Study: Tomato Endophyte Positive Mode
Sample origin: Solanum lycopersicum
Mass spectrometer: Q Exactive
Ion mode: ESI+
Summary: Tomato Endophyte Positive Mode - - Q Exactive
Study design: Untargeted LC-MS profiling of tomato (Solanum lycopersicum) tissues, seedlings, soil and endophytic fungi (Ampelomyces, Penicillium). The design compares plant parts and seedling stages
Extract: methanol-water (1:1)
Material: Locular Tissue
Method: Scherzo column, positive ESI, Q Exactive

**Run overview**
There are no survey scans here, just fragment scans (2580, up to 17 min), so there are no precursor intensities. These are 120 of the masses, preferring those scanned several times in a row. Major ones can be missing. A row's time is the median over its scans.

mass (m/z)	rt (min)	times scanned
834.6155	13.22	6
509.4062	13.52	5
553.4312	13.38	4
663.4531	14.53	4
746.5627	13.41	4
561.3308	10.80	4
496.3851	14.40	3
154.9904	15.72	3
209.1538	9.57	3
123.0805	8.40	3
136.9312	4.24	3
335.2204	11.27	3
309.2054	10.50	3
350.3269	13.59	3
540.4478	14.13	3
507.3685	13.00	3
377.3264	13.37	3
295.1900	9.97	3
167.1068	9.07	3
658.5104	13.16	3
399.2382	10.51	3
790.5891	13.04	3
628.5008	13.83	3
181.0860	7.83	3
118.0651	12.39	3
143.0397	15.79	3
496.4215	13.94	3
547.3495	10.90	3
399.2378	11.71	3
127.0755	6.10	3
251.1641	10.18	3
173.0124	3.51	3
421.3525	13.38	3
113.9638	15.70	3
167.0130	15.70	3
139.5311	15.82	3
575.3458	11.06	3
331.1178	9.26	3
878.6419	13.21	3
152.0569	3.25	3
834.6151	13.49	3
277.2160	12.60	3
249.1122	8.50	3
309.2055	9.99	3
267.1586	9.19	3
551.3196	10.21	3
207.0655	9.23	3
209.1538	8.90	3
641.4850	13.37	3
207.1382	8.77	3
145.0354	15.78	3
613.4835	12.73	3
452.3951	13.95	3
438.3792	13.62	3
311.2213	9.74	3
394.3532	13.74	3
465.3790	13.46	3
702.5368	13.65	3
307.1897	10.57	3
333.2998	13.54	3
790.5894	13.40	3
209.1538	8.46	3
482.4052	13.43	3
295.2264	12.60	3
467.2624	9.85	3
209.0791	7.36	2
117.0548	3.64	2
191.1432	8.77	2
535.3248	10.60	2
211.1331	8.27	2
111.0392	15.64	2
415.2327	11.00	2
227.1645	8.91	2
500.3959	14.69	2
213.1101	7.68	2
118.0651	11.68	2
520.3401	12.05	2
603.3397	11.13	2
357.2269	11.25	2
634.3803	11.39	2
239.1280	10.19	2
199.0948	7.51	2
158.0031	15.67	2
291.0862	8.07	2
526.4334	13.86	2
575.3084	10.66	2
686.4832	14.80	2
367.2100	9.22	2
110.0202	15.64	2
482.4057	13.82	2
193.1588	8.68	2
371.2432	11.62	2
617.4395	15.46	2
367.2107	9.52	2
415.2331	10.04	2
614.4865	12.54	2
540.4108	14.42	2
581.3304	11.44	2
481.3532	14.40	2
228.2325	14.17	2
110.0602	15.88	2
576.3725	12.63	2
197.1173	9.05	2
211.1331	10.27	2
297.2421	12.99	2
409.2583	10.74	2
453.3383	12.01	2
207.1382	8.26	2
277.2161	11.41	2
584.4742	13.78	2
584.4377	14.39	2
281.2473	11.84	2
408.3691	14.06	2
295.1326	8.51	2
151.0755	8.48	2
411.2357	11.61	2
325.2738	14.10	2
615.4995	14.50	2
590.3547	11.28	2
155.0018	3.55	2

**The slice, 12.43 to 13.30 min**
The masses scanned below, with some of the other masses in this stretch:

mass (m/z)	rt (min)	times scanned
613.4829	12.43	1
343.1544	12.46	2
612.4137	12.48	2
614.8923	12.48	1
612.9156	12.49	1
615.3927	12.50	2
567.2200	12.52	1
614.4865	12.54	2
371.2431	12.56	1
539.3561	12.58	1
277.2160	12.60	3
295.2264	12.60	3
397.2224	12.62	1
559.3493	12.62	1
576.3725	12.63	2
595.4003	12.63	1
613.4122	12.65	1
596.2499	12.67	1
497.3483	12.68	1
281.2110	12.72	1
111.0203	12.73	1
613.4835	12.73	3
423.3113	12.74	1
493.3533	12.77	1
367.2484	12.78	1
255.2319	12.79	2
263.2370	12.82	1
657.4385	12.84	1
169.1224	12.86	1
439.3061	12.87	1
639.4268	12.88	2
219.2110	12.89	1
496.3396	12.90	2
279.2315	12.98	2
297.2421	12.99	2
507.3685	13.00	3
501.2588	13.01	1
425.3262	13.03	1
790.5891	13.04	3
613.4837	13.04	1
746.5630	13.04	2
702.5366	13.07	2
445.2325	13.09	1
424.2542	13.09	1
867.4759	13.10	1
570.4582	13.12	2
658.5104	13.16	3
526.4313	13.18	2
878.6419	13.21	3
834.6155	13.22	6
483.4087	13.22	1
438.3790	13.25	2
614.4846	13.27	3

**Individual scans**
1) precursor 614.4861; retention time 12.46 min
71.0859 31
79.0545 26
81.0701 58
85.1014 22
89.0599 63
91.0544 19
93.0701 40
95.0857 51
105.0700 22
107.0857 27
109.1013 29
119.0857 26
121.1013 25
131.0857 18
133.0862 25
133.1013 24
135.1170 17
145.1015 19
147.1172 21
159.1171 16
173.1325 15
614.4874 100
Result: Best ion formula, uncertain: C39H65O5+.

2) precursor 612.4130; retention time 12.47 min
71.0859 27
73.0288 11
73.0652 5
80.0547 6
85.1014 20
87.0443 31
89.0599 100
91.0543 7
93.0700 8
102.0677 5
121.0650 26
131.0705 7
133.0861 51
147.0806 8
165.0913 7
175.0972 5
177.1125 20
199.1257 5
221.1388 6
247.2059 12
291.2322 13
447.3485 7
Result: Small ions: 133.0861 C6H13O3+, 131.0705 C6H11O3+, 121.0650 C8H9O+, 93.0700 C7H9+, 91.0543 C7H7+, 89.0599 C4H9O2+, 87.0443 C4H7O2+, 85.1014 C6H13+, 73.0652 C4H9O+, 73.0288 C3H5O2+, 71.0859 C5H11+. Formula candidates: C33H58NO9+, score 0.20.

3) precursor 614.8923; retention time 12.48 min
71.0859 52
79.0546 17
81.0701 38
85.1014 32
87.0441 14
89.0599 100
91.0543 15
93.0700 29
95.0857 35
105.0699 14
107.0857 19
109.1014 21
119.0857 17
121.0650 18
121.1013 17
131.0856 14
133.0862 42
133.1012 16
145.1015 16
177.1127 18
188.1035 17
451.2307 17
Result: Small ions: 145.1015 C11H13+, 133.1012 C10H13+, 133.0862 C6H13O3+, 131.0856 C10H11+, 121.1013 C9H13+, 121.0650 C8H9O+, 119.0857 C9H11+, 109.1014 C8H13+, 107.0857 C8H11+, 105.0699 C8H9+, 95.0857 C7H11+, 93.0700 C7H9+, 91.0543 C7H7+, 89.0599 C4H9O2+, 87.0441 C4H7O2+, 85.1014 C6H13+, 81.0701 C6H9+, 79.0546 C6H7+, 71.0859 C5H11+.

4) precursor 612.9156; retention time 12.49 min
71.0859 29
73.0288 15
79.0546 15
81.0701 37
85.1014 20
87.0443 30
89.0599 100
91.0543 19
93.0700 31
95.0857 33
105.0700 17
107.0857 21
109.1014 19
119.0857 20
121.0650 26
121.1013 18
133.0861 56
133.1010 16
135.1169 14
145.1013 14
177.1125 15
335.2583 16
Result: Small ions: 145.1013 C11H13+, 135.1169 C10H15+, 133.1010 C10H13+, 133.0861 C6H13O3+, 121.1013 C9H13+, 121.0650 C8H9O+, 119.0857 C9H11+, 109.1014 C8H13+, 107.0857 C8H11+, 105.0700 C8H9+, 95.0857 C7H11+, 93.0700 C7H9+, 91.0543 C7H7+, 89.0599 C4H9O2+, 87.0443 C4H7O2+, 85.1014 C6H13+, 81.0701 C6H9+, 79.0546 C6H7+, 73.0288 C3H5O2+, 71.0859 C5H11+.

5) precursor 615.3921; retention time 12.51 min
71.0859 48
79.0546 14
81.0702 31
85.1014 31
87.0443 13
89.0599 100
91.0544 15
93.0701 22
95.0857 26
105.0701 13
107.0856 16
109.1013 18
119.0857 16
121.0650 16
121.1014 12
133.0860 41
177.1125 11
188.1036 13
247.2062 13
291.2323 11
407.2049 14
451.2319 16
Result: Small ions: 133.0860 C6H13O3+, 121.1014 C9H13+, 121.0650 C8H9O+, 119.0857 C9H11+, 109.1013 C8H13+, 107.0856 C8H11+, 105.0701 C8H9+, 95.0857 C7H11+, 93.0701 C7H9+, 91.0544 C7H7+, 89.0599 C4H9O2+, 87.0443 C4H7O2+, 85.1014 C6H13+, 81.0702 C6H9+, 79.0546 C6H7+, 71.0859 C5H11+. Formula candidates: C36H55O8+, score 0.19.

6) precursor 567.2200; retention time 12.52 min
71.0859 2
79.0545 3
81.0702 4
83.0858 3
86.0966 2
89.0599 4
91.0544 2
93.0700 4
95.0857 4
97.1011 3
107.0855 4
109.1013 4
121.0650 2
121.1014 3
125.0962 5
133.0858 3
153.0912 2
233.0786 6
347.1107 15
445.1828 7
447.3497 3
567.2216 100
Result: Small ions: 125.0962 C8H13O+, 121.1014 C9H13+, 121.0650 C8H9O+, 109.1013 C8H13+, 107.0855 C8H11+, 97.1011 C7H13+, 95.0857 C7H11+, 93.0700 C7H9+, 91.0544 C7H7+, 89.0599 C4H9O2+, 86.0966 C5H12N+, 83.0858 C6H11+, 81.0702 C6H9+, 79.0545 C6H7+, 71.0859 C5H11+.

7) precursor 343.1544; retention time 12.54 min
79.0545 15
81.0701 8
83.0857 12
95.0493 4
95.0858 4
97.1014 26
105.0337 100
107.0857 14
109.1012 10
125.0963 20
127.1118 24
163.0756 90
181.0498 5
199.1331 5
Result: Ion formula C20H23O5+; adduct and structure open. Estimated probability 0.99. Class: Benzene and substituted derivatives.
Fragment ions:
  79.0545: C6H7+
  81.0701: C6H9+
  83.0857: C6H11+
  95.0493: C6H7O+
  95.0858: C7H11+
  97.1014: C7H13+
  105.0337: C7H5O+
  107.0857: C8H11+
  109.1012: C8H13+
  125.0963: C8H13O+
  127.1118: C8H15O+
  163.0756: C10H11O2+
  181.0498: C9H9O4+

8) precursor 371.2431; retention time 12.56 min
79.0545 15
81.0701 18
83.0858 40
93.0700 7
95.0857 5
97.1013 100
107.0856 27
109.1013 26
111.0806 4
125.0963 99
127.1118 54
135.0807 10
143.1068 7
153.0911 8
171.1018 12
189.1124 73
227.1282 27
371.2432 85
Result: C20H35O6+; most likely C20H34O6 as [M+H]+. No structure assigned. Estimated probability 0.81.
Fragment ions:
  79.0545: C6H7+
  81.0701: C6H9+
  83.0858: C6H11+
  93.0700: C7H9+
  95.0857: C7H11+
  97.1013: C7H13+
  107.0856: C8H11+
  109.1013: C8H13+
  111.0806: C7H11O+
  125.0963: C8H13O+
  127.1118: C8H15O+
  135.0807: C9H11O+
  143.1068: C8H15O2+
  153.0911: C9H13O2+
  171.1018: C9H15O3+
  189.1124: C9H17O4+
  227.1282: C12H19O4+
  371.2432: C20H35O6+ precursor

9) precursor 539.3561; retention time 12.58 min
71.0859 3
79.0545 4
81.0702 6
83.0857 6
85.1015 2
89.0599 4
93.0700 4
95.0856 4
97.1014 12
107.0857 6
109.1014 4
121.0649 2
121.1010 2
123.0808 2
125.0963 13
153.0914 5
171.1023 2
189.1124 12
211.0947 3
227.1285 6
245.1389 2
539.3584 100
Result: Small ions: 171.1023 C9H15O3+, 125.0963 C8H13O+, 123.0808 C8H11O+, 121.1010 C9H13+, 121.0649 C8H9O+, 109.1014 C8H13+, 107.0857 C8H11+, 97.1014 C7H13+, 95.0856 C7H11+, 93.0700 C7H9+, 89.0599 C4H9O2+, 85.1015 C6H13+, 83.0857 C6H11+, 81.0702 C6H9+, 79.0545 C6H7+, 71.0859 C5H11+. Formula candidates: C30H51O8+, score 0.12.

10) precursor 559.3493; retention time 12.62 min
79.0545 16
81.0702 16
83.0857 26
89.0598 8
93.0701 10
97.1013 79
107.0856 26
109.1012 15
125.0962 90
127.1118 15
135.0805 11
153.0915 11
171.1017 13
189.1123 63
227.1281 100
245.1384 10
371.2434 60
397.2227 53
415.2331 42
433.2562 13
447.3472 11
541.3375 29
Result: Best ion formula, uncertain: C29H51O10+.
Fragment ions:
  79.0545: C6H7+
  81.0702: C6H9+
  83.0857: C6H11+
  89.0598: C4H9O2+
  93.0701: C7H9+
  97.1013: C7H13+
  107.0856: C8H11+
  109.1012: C8H13+
  125.0962: C8H13O+
  127.1118: C8H15O+
  135.0805: C9H11O+
  153.0915: C9H13O2+
  171.1017: C9H15O3+
  189.1123: C9H17O4+
  227.1281: C12H19O4+
  245.1384: C12H21O5+
  371.2434: C20H35O6+
  397.2227: C21H33O7+
  415.2331: C21H35O8+
  447.3472: C28H47O4+
  541.3375: C29H49O9+ (H2O lost)

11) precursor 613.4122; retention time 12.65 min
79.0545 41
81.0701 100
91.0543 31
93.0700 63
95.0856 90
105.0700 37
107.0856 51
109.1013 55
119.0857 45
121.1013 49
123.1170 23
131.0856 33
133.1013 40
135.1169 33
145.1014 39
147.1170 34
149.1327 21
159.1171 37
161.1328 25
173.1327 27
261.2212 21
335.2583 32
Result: Best ion formula, uncertain: C37H57O7+. Another ion of the same compound would help confirm this. Estimated probability 0.56.
Fragment ions:
  79.0545: C6H7+
  81.0701: C6H9+
  91.0543: C7H7+
  93.0700: C7H9+
  95.0856: C7H11+
  105.0700: C8H9+
  107.0856: C8H11+
  109.1013: C8H13+
  119.0857: C9H11+
  121.1013: C9H13+
  123.1170: C9H15+
  131.0856: C10H11+
  133.1013: C10H13+
  135.1169: C10H15+
  145.1014: C11H13+
  147.1170: C11H15+
  149.1327: C11H17+
  159.1171: C12H15+
  161.1328: C12H17+
  173.1327: C13H17+
  261.2212: C18H29O+
  335.2583: C21H35O3+

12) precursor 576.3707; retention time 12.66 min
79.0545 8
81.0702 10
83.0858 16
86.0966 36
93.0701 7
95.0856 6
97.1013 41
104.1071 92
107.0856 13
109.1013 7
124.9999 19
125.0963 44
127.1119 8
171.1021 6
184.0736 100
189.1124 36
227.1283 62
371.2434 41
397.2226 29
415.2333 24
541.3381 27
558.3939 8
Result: Small ions: 171.1021 C9H15O3+, 127.1119 C8H15O+, 125.0963 C8H13O+, 109.1013 C8H13+, 107.0856 C8H11+, 104.1071 C5H14NO+, 97.1013 C7H13+, 95.0856 C7H11+, 93.0701 C7H9+, 86.0966 C5H12N+, 83.0858 C6H11+, 81.0702 C6H9+, 79.0545 C6H7+.

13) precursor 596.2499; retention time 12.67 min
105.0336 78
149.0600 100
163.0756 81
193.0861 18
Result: C32H38NO10+; most likely C32H34O10 as [M+NH4]+. No structure assigned. Estimated probability 0.88.
Fragment ions:
  105.0336: C7H5O+
  149.0600: C9H9O2+
  163.0756: C10H11O2+
  193.0861: C11H13O3+

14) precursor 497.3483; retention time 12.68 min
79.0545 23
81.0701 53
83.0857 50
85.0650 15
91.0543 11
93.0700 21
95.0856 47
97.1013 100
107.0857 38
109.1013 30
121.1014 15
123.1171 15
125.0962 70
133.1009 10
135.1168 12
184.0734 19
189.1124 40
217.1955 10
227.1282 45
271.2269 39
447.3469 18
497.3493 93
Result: Formula candidates: C28H49O7+, score 0.76. The first would be C28H48O7 as [M+H]+. Under C28H49O7+: fragments: 271.2269 C16H31O3+, 227.1282 C12H19O4+, 217.1955 C16H25+, 189.1124 C9H17O4+, 135.1168 C10H15+, 133.1009 C10H13+, 125.0962 C8H13O+, 123.1171 C9H15+, 121.1014 C9H13+, 109.1013 C8H13+, 107.0857 C8H11+, 97.1013 C7H13+, 95.0856 C7H11+, 93.0700 C7H9+, 91.0543 C7H7+, 85.0650 C5H9O+, 83.0857 C6H11+, 81.0701 C6H9+, 79.0545 C6H7+.

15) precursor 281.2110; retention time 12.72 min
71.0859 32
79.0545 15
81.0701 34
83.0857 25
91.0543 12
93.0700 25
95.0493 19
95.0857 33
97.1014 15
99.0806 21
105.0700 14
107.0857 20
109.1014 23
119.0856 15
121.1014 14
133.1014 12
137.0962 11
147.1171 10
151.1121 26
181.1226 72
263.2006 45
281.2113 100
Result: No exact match. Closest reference: FA 18:3;O ([M+H]+ 295.2268), shifted by -14.0157 (-CH2). That gives C17H28O3 ([M+H]+). The scaffold is a hypothesis.
Fragment ions:
  71.0859: C5H11+
  79.0545: C6H7+
  81.0701: C6H9+
  83.0857: C6H11+
  91.0543: C7H7+
  93.0700: C7H9+
  95.0493: C6H7O+
  95.0857: C7H11+
  97.1014: C7H13+
  99.0806: C6H11O+
  105.0700: C8H9+
  107.0857: C8H11+
  109.1014: C8H13+
  119.0856: C9H11+
  121.1014: C9H13+
  133.1014: C10H13+
  137.0962: C9H13O+
  147.1171: C11H15+
  151.1121: C10H15O+
  263.2006: C17H27O2+ (H2O lost)
  281.2113: C17H29O3+ precursor

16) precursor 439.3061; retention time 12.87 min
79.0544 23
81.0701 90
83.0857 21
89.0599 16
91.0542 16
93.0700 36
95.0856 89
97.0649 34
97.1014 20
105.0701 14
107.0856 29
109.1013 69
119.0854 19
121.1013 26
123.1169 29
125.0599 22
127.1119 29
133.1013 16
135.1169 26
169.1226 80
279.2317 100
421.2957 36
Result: Best ion formula, uncertain: C25H43O6+. Another ion of the same compound would help confirm this. Estimated probability 0.71.
Fragment ions:
  79.0544: C6H7+
  81.0701: C6H9+
  83.0857: C6H11+
  91.0542: C7H7+
  93.0700: C7H9+
  95.0856: C7H11+
  97.0649: C6H9O+
  97.1014: C7H13+
  105.0701: C8H9+
  107.0856: C8H11+
  109.1013: C8H13+
  119.0854: C9H11+
  121.1013: C9H13+
  123.1169: C9H15+
  125.0599: C7H9O2+
  127.1119: C8H15O+
  133.1013: C10H13+
  135.1169: C10H15+
  169.1226: C10H17O2+
  279.2317: C18H31O2+
  421.2957: C25H41O5+ (H2O lost)

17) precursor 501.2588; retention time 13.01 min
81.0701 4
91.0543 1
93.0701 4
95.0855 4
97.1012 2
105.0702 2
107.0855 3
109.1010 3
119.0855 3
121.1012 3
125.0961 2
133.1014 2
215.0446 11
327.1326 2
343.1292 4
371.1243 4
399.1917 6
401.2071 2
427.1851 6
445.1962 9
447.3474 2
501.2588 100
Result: Neutral losses: C4H8 to 445.1962. Small ions: 133.1014 C10H13+, 125.0961 C8H13O+, 121.1012 C9H13+, 119.0855 C9H11+, 109.1010 C8H13+, 107.0855 C8H11+, 105.0702 C8H9+, 97.1012 C7H13+, 95.0855 C7H11+, 93.0701 C7H9+, 91.0543 C7H7+, 81.0701 C6H9+. Formula candidates: C27H37N2O7+, score 0.39; C23H43NaO8P+, score 0.13.

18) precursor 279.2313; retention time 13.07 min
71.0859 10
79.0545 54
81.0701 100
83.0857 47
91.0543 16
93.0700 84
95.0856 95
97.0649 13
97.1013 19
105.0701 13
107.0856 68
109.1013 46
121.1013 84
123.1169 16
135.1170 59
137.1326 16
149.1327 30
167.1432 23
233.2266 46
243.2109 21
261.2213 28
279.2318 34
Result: Ion formula C18H31O2+; adduct and structure open. Estimated probability 1.00. Class: Fatty Acyls.
Fragment ions:
  71.0859: C5H11+
  79.0545: C6H7+
  81.0701: C6H9+
  83.0857: C6H11+
  91.0543: C7H7+
  93.0700: C7H9+
  95.0856: C7H11+
  97.0649: C6H9O+
  97.1013: C7H13+
  105.0701: C8H9+
  107.0856: C8H11+
  109.1013: C8H13+
  121.1013: C9H13+
  123.1169: C9H15+
  135.1170: C10H15+
  137.1326: C10H17+
  149.1327: C11H17+
  167.1432: C11H19O+
  233.2266: C17H29+ (CH2O2 lost)
  243.2109: C18H27+ (2 H2O lost)
  261.2213: C18H29O+ (H2O lost)
  279.2318: C18H31O2+ precursor

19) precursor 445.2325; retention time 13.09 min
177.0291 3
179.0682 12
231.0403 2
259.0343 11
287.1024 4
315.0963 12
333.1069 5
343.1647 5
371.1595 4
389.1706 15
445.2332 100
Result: [M+Na]+ of C20H39O7P; best candidate, uncertain: dibutyl 2-dibutoxyphosphorylbutanedioate, CCCCOC(=O)CC(C(=O)OCCCC)P(=O)(OCCCC)OCCCC. Estimated probability 0.54. Class: Organic phosphonic acids and derivatives.
Candidates for C20H39O7P [M+Na]+, with the chance of each:
  dibutyl 2-dibutoxyphosphorylbutanedioate, CCCCOC(=O)CC(C(=O)OCCCC)P(=O)(OCCCC)OCCCC, p=54%
  CC(C)COC(=O)CC(C(=O)OCC(C)C)P(=O)(OCC(C)C)OCC(C)C (in silico), p=6%
  none of these, p=40%
Fragment ions:
  177.0291: C4H11NaO4P+
  179.0682: C8H12NaO3+
  231.0403: C7H13NaO5P+
  259.0343: C8H13NaO6P+
  287.1024: C11H21NaO5P+
  315.0963: C12H21NaO6P+
  333.1069: C12H23NaO7P+
  343.1647: C15H29NaO5P+
  371.1595: C16H29NaO6P+ (C4H10O lost)
  389.1706: C16H31NaO7P+ (C4H8 lost)
  445.2332: C20H39NaO7P+ precursor

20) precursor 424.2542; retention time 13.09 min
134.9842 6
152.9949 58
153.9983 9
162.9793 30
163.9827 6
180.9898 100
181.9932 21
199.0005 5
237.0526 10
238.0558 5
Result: C20H40O7P+; most likely C20H39O7P as [M+H]+. No structure assigned. The selected precursor is its M+1 isotope peak. Estimated probability 0.78.

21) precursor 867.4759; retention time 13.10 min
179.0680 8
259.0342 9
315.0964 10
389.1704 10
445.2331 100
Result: Elutes with scan 19, and together they fit one molecule, C20H39O7P, as [M+Na]+ there and [2M+Na]+ here. So this ion is probably C40H78NaO14P2+.
Fragment ions:
  179.0680: C8H12NaO3+
  259.0342: C8H13NaO6P+
  315.0964: C12H21NaO6P+
  389.1704: C16H31NaO7P+
  445.2331: C20H39NaO7P+

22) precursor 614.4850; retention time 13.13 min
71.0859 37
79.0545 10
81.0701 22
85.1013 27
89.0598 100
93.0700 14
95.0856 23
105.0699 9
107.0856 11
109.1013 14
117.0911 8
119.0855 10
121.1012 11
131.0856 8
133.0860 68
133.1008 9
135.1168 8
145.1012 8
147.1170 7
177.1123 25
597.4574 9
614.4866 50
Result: C31H68NO10+; most likely C31H64O10 as [M+NH4]+. No structure assigned. Estimated probability 0.91. Class: Organooxygen compounds.
Candidates for C31H64O10 [M+NH4]+, with the chance of each:
  CCCCCCCCCCCCCOCCOCCOCCOCCOCCOCCOCCOCCOCCO, p=44%
  CC(C)CCCCCCCCCCOCCOCCOCCOCCOCCOCCOCCOCCOCCO, p=8%
  none of these, p=48%
Fragment ions:
  71.0859: C5H11+
  79.0545: C6H7+
  81.0701: C6H9+
  85.1013: C6H13+
  89.0598: C4H9O2+
  93.0700: C7H9+
  95.0856: C7H11+
  105.0699: C8H9+
  107.0856: C8H11+
  109.1013: C8H13+
  117.0911: C6H13O2+
  119.0855: C9H11+
  121.1012: C9H13+
  131.0856: C10H11+
  133.0860: C6H13O3+
  133.1008: C10H13+
  135.1168: C10H15+
  145.1012: C11H13+
  147.1170: C11H15+
  177.1123: C8H17O4+
  597.4574: C31H65O10+ (NH3 lost)
  614.4866: C31H68NO10+ precursor

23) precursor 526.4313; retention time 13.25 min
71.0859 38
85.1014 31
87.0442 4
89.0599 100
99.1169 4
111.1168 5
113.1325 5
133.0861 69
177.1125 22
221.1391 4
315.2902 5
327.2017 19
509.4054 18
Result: C27H60NO8+; most likely C27H56O8 as [M+NH4]+. No structure assigned. Estimated probability 0.95. Class: Organooxygen compounds.
Candidates for C27H56O8 [M+NH4]+, with the chance of each:
  CCCCCCCCCCCCCOCCOCCOCCOCCOCCOCCOCCO, p=19%
  CCCCCCCCCCCC(C)OCCOCCOCCOCCOCCOCCOCCO (in silico), p=10%
  none of these, p=71%
Fragment ions:
  71.0859: C5H11+
  85.1014: C6H13+
  87.0442: C4H7O2+
  99.1169: C7H15+
  111.1168: C8H15+
  113.1325: C8H17+
  327.2017: C14H31O8+
  509.4054: C27H57O8+ (NH3 lost)

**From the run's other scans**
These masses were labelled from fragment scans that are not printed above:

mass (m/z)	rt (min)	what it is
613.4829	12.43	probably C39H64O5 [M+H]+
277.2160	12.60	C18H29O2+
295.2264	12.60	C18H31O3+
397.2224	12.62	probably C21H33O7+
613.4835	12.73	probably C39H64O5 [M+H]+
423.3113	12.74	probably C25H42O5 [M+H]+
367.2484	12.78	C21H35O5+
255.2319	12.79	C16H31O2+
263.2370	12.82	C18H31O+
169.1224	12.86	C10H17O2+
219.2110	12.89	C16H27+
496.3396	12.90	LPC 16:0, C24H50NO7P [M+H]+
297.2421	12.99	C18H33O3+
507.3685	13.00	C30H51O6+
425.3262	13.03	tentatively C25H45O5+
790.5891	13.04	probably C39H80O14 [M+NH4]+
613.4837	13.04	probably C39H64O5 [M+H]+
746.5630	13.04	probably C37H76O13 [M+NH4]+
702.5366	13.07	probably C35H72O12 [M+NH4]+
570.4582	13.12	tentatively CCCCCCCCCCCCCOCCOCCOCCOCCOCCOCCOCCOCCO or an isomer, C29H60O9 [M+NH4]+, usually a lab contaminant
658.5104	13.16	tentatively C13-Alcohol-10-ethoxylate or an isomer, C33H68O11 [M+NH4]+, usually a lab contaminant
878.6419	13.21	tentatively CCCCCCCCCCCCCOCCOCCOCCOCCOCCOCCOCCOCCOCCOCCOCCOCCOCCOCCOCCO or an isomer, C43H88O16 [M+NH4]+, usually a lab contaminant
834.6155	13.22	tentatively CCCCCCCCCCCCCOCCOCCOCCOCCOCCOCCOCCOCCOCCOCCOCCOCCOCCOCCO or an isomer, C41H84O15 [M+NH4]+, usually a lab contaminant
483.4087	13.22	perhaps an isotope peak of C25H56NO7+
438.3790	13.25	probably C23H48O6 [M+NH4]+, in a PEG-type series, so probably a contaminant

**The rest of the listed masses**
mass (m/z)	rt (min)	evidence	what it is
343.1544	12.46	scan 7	C20H23O5+
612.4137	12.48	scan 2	not assigned
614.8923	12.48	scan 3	not assigned
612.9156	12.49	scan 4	not assigned
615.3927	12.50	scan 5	not assigned
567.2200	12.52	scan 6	not assigned
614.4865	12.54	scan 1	perhaps an isotope peak of C39H65O5+
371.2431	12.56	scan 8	probably C20H34O6 [M+H]+
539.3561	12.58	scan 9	not assigned
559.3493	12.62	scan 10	tentatively C29H51O10+
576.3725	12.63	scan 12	not assigned
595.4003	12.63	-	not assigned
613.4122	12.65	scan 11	tentatively C37H57O7+
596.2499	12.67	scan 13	probably C32H34O10 [M+NH4]+
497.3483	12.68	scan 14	not assigned
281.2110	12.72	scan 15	probably C17H28O3 [M+H]+
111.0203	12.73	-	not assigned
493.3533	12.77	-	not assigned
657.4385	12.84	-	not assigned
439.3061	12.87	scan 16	tentatively C25H43O6+
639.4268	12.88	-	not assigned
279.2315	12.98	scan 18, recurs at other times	C18H31O2+ (perhaps background, or a peak's tail)
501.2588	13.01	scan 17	not assigned
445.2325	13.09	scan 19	tentatively dibutyl 2-dibutoxyphosphorylbutanedioate, C20H39O7P [M+Na]+, usually a lab contaminant
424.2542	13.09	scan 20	perhaps an isotope peak of C20H40O7P+
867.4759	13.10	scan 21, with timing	probably [2M+Na]+ of the molecule that gives 445.2325 (tentatively dibutyl 2-dibutoxyphosphorylbutanedioate), usually a lab contaminant
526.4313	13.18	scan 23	probably C27H56O8 [M+NH4]+, in a PEG-type series, so probably a contaminant
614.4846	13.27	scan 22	probably C31H64O10 [M+NH4]+

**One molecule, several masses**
- At 13.09 min, 2 masses probably come from one molecule, tentatively dibutyl 2-dibutoxyphosphorylbutanedioate (C20H39O7P), usually a lab contaminant: 445.2325 [M+Na]+ and 867.4759 [2M+Na]+.